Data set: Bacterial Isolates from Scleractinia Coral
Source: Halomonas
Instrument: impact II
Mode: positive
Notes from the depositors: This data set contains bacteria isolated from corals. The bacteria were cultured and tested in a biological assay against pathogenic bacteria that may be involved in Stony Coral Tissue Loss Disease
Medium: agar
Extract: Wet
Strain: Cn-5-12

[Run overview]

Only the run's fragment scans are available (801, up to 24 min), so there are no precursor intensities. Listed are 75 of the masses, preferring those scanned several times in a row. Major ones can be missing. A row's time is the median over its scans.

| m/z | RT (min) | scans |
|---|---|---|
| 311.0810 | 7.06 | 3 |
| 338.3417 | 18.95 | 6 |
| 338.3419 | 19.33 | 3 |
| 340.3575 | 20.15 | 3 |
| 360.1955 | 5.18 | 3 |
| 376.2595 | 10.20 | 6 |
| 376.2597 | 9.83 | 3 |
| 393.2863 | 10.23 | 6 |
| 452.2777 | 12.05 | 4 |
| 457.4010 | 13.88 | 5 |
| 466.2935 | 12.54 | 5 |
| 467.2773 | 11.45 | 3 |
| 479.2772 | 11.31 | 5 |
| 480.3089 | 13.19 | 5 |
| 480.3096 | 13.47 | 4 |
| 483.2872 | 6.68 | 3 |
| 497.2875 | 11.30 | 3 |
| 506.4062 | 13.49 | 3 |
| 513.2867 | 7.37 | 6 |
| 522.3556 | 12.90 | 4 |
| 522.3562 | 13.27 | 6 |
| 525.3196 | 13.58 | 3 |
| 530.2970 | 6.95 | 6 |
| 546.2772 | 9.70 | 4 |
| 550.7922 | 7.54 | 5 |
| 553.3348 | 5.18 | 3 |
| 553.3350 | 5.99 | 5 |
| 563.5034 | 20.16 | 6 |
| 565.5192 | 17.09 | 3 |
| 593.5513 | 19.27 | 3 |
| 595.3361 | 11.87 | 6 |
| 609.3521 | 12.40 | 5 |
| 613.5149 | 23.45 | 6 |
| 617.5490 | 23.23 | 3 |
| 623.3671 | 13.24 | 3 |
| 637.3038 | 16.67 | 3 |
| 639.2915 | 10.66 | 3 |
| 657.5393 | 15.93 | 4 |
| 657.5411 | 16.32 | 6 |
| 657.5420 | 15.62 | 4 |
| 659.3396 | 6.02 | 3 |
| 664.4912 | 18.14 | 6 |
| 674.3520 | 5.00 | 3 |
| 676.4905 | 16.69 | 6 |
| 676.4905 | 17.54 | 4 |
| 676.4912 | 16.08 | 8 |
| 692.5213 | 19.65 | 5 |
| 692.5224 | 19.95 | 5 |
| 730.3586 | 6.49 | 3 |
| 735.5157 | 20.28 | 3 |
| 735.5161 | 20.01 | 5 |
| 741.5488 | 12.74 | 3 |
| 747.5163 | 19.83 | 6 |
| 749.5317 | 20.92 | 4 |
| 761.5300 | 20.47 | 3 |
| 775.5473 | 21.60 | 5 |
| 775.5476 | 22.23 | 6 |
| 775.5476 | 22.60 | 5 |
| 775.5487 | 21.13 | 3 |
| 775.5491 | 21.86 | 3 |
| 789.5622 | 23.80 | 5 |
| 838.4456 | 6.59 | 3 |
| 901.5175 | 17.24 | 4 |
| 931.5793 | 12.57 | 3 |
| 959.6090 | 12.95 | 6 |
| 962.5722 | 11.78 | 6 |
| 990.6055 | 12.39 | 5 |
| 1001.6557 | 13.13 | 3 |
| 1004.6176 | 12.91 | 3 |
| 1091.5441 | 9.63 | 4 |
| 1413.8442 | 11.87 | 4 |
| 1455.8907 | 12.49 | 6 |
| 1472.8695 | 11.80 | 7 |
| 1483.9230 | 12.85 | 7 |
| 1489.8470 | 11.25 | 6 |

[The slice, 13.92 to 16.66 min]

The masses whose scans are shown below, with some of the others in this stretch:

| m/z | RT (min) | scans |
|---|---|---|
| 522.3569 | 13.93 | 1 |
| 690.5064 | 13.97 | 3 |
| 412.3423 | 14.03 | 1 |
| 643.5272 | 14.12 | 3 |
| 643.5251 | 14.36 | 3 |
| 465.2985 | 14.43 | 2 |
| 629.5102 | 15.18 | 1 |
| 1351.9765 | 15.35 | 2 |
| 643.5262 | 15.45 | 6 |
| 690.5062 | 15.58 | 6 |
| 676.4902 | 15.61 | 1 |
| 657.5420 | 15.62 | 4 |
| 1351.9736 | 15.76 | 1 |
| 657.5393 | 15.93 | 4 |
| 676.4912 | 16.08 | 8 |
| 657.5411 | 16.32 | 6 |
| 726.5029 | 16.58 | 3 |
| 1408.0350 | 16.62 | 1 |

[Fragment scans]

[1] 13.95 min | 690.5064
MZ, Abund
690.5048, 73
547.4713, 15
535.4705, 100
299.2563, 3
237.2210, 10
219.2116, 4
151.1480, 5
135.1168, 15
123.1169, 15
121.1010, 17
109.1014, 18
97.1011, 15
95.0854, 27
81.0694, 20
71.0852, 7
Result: Composition C37H73NO8P+; not identified further. Estimated probability 1.00. Likely class: Glycerophospholipids.
Peaks:
  m/z 71.0852 C5H11+
  m/z 81.0694 C6H9+
  m/z 95.0854 C7H11+
  m/z 97.1011 C7H13+
  m/z 109.1014 C8H13+
  m/z 121.1010 C9H13+
  m/z 123.1169 C9H15+
  m/z 135.1168 C10H15+
  m/z 151.1480 C11H19+
  m/z 237.2210 C16H29O+
  m/z 547.4713 C35H63O4+
  m/z 690.5048 precursor

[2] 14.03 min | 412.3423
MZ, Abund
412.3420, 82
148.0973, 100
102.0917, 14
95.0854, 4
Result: Composition C24H46NO4+; not identified further. Estimated probability 0.99. Likely class: Carboxylic acids and derivatives.
Peaks:
  m/z 95.0854 C7H11+
  m/z 102.0917 C5H12NO+
  m/z 148.0973 C6H14NO3+
  m/z 412.3420 precursor

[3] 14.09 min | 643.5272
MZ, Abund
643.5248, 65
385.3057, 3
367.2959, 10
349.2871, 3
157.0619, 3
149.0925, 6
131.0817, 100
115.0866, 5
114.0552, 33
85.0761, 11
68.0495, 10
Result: Likely formula C36H70N2O7 ([M+H]+, ion C36H71N2O7+). A better scan would help confirm this. Estimated probability 0.81.
Peaks:
  m/z 68.0495 C4H6N+
  m/z 85.0761 C4H9N2+
  m/z 114.0552 C5H8NO2+
  m/z 115.0866 C5H11N2O+
  m/z 131.0817 C5H11N2O2+
  m/z 149.0925 C5H13N2O3+
  m/z 367.2959 C21H39N2O3+
  m/z 643.5248 precursor

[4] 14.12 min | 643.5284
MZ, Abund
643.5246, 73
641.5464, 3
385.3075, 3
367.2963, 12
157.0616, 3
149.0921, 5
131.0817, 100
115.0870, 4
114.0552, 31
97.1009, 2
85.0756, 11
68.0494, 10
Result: Likely formula C36H70N2O7 ([M+H]+, ion C36H71N2O7+). A better scan would help confirm this. Estimated probability 0.80.
Peaks:
  m/z 68.0494 C4H6N+
  m/z 85.0756 C4H9N2+
  m/z 114.0552 C5H8NO2+
  m/z 131.0817 C5H11N2O2+
  m/z 149.0921 C5H13N2O3+
  m/z 367.2963 C21H39N2O3+
  m/z 643.5246 precursor

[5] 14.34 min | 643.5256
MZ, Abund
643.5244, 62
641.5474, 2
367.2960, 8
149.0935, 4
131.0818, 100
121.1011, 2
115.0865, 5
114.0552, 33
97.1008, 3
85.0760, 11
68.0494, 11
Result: Ranked ion formulas (unconfirmed): C36H71N2O7+, score 0.80. If C36H71N2O7+: fragment formulas: 367.2960 C21H39N2O3+, 131.0818 C5H11N2O2+, 115.0865 C5H11N2O+, 114.0552 C5H8NO2+, 85.0760 C4H9N2+, 68.0494 C4H6N+. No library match.

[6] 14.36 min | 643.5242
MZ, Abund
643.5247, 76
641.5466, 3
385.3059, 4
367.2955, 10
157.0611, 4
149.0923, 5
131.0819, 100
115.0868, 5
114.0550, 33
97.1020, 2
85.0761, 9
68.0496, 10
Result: By mass alone: 149.0923 C5H13N2O3+, 131.0819 C5H11N2O2+, 114.0550 C5H8NO2+, 85.0761 C4H9N2+, 68.0496 C4H6N+. Ranked ion formulas (unconfirmed): C36H71N2O7+, score 0.18. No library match.

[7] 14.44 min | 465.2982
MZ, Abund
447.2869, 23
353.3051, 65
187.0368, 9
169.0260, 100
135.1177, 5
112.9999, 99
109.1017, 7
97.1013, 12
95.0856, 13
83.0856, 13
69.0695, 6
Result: Likely formula C23H45O7P ([M+H]+, ion C23H46O7P+). Estimated probability 0.92. Likely class: Glycerophospholipids.
Peaks:
  m/z 69.0695 C5H9+
  m/z 83.0856 C6H11+
  m/z 95.0856 C7H11+
  m/z 97.1013 C7H13+
  m/z 109.1017 C8H13+
  m/z 112.9999 CH6O4P+
  m/z 135.1177 C10H15+
  m/z 169.0260 C4H10O5P+
  m/z 187.0368 C4H12O6P+
  m/z 353.3051 C22H41O3+ (CH5O4P lost)
  m/z 447.2869 C23H44O6P+ (H2O lost)
Possible structures for C23H45O7P [M+H]+ (probability):
  CCCCCCCCCC=CCCCCCCCC(=O)OCC(O)COP(=O)(O)OC (in silico): 0.15
  something else: 0.85

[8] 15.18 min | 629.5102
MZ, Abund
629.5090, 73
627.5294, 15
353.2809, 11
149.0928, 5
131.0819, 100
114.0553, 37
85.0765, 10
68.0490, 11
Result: Best ion formula, uncertain: C35H69N2O7+. Estimated probability 0.54.
Peaks:
  m/z 68.0490 C4H6N+
  m/z 85.0765 C4H9N2+
  m/z 114.0553 C5H8NO2+
  m/z 131.0819 C5H11N2O2+
  m/z 149.0928 C5H13N2O3+
  m/z 353.2809 C20H37N2O3+
  m/z 629.5090 precursor

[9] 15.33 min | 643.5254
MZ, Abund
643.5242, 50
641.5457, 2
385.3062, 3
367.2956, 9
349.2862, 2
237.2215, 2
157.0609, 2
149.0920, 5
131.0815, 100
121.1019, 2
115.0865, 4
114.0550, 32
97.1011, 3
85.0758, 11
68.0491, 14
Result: Ranked ion formulas (unconfirmed): C36H71N2O7+, score 0.61. If C36H71N2O7+: assigned product ions: 367.2956 C21H39N2O3+, 149.0920 C5H13N2O3+, 131.0815 C5H11N2O2+, 115.0865 C5H11N2O+, 114.0550 C5H8NO2+, 85.0758 C4H9N2+, 68.0491 C4H6N+. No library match.

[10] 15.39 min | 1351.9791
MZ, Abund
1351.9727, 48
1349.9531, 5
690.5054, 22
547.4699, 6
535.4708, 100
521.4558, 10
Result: Composition C72H141N2O16P2+; not identified further. Another ion of the same compound would help confirm this. Some main peaks are unassigned, so the spectrum may be mixed.

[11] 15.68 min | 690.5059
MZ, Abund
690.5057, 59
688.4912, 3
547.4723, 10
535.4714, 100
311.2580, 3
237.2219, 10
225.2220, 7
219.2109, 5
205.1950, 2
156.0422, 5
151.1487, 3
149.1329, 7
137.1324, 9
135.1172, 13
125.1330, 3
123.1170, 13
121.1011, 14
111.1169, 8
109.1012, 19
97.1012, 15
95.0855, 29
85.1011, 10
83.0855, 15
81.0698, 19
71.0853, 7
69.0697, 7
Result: Composition C37H73NO8P+; not identified further. Estimated probability 1.00. Likely class: Glycerophospholipids.
Peaks:
  m/z 69.0697 C5H9+
  m/z 71.0853 C5H11+
  m/z 81.0698 C6H9+
  m/z 83.0855 C6H11+
  m/z 85.1011 C6H13+
  m/z 95.0855 C7H11+
  m/z 97.1012 C7H13+
  m/z 109.1012 C8H13+
  m/z 111.1169 C8H15+
  m/z 121.1011 C9H13+
  m/z 123.1170 C9H15+
  m/z 135.1172 C10H15+
  m/z 137.1324 C10H17+
  m/z 149.1329 C11H17+
  m/z 156.0422 C3H11NO4P+
  m/z 219.2109 C16H27+
  m/z 225.2220 C15H29O+
  m/z 237.2219 C16H29O+
  m/z 535.4714 C34H63O4+ (C3H10NO4P lost)
  m/z 547.4723 C35H63O4+
  m/z 690.5057 precursor

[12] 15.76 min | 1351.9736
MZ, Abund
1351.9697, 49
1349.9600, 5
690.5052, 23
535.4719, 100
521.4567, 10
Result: Best ion formula, uncertain: C72H141N2O16P2+. Another ion of the same compound would help confirm this. Some main peaks are unassigned, so the spectrum may be mixed.

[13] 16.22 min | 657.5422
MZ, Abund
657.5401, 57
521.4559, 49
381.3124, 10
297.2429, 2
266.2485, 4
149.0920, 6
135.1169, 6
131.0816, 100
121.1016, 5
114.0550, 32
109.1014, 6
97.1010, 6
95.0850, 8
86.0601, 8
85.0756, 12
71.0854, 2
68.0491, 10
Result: Ranked ion formulas (unconfirmed): C37H73N2O7+, score 0.74. If C37H73N2O7+: assigned product ions: 521.4559 C33H61O4+, 381.3124 C22H41N2O3+, 149.0920 C5H13N2O3+, 135.1169 C10H15+, 131.0816 C5H11N2O2+, 121.1016 C9H13+, 114.0550 C5H8NO2+, 109.1014 C8H13+, 97.1010 C7H13+, 95.0850 C7H11+, 86.0601 C4H8NO+, 85.0756 C4H9N2+, 68.0491 C4H6N+. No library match.

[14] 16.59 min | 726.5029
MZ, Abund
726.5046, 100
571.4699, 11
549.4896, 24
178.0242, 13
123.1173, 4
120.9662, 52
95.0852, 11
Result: Best ion formula, uncertain: C38H74NNaO8P+. Estimated probability 0.66.
Peaks:
  m/z 95.0852 C7H11+
  m/z 123.1173 C9H15+
  m/z 178.0242 C3H10NNaO4P+
  m/z 549.4896 C35H65O4+ (C3H9NNaO4P lost)
  m/z 571.4699 C35H64NaO4+ (C3H10NO4P lost)
  m/z 726.5046 precursor
Possible structures for C38H74NO8P [M+Na]+ (probability):
  CCCCCCC=CCCCCCCCC(=O)OCC(COP(=O)(O)OCCNC)OC(=O)CCCCCCCCCCCCCCC: 0.05
  CCCCCCCCC=CCCCCCCCC(=O)OCC(COP(=O)(O)OCCNC)OC(=O)CCCCCCCCCCCCC: 0.04
  CCCCCCC=CCCCCCCCCCC(=O)OC(COC(=O)CCCCCCCCCCCCC)COP(=O)(O)OCCNC: 0.03
  CCCCCCCC=CCCCCCCCC(=O)OCC(COP(=O)(O)OCCNC)OC(=O)CCCCCCCCCCCCCC (in silico): 0.03
  something else: 0.85

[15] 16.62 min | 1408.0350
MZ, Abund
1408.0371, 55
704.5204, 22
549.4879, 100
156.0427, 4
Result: Best ion formula, uncertain: C76H149N2O16P2+. Another ion of the same compound would help confirm this. Some main peaks are unassigned, so the spectrum may be mixed.

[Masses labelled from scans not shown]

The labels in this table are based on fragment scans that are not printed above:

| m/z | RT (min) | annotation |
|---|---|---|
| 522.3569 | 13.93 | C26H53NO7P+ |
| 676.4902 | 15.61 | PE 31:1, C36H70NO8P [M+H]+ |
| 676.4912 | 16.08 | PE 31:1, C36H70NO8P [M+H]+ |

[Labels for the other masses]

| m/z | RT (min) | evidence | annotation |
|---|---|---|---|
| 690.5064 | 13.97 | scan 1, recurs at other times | C37H73NO8P+ (perhaps background, or a peak's tail) |
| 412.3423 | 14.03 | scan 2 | C24H46NO4+ |
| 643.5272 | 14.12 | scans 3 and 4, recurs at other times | probably C36H70N2O7 [M+H]+ (perhaps background, or a peak's tail) |
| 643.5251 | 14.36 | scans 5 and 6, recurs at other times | unknown (perhaps background, or a peak's tail) |
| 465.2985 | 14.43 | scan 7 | probably C23H45O7P [M+H]+ |
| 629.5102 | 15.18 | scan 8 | tentatively C35H69N2O7+ |
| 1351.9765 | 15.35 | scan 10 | probably C72H141N2O16P2+ (the spectrum may be mixed) |
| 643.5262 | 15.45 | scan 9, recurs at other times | unknown (perhaps background, or a peak's tail) |
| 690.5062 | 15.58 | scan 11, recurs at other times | C37H73NO8P+ (perhaps background, or a peak's tail) |
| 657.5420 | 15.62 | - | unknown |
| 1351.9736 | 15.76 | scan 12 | tentatively C72H141N2O16P2+ (the spectrum may be mixed) |
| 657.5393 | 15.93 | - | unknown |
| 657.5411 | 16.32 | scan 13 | unknown |
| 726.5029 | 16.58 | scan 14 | tentatively C38H74NNaO8P+ |
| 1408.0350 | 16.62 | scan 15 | tentatively C76H149N2O16P2+ (the spectrum may be mixed) |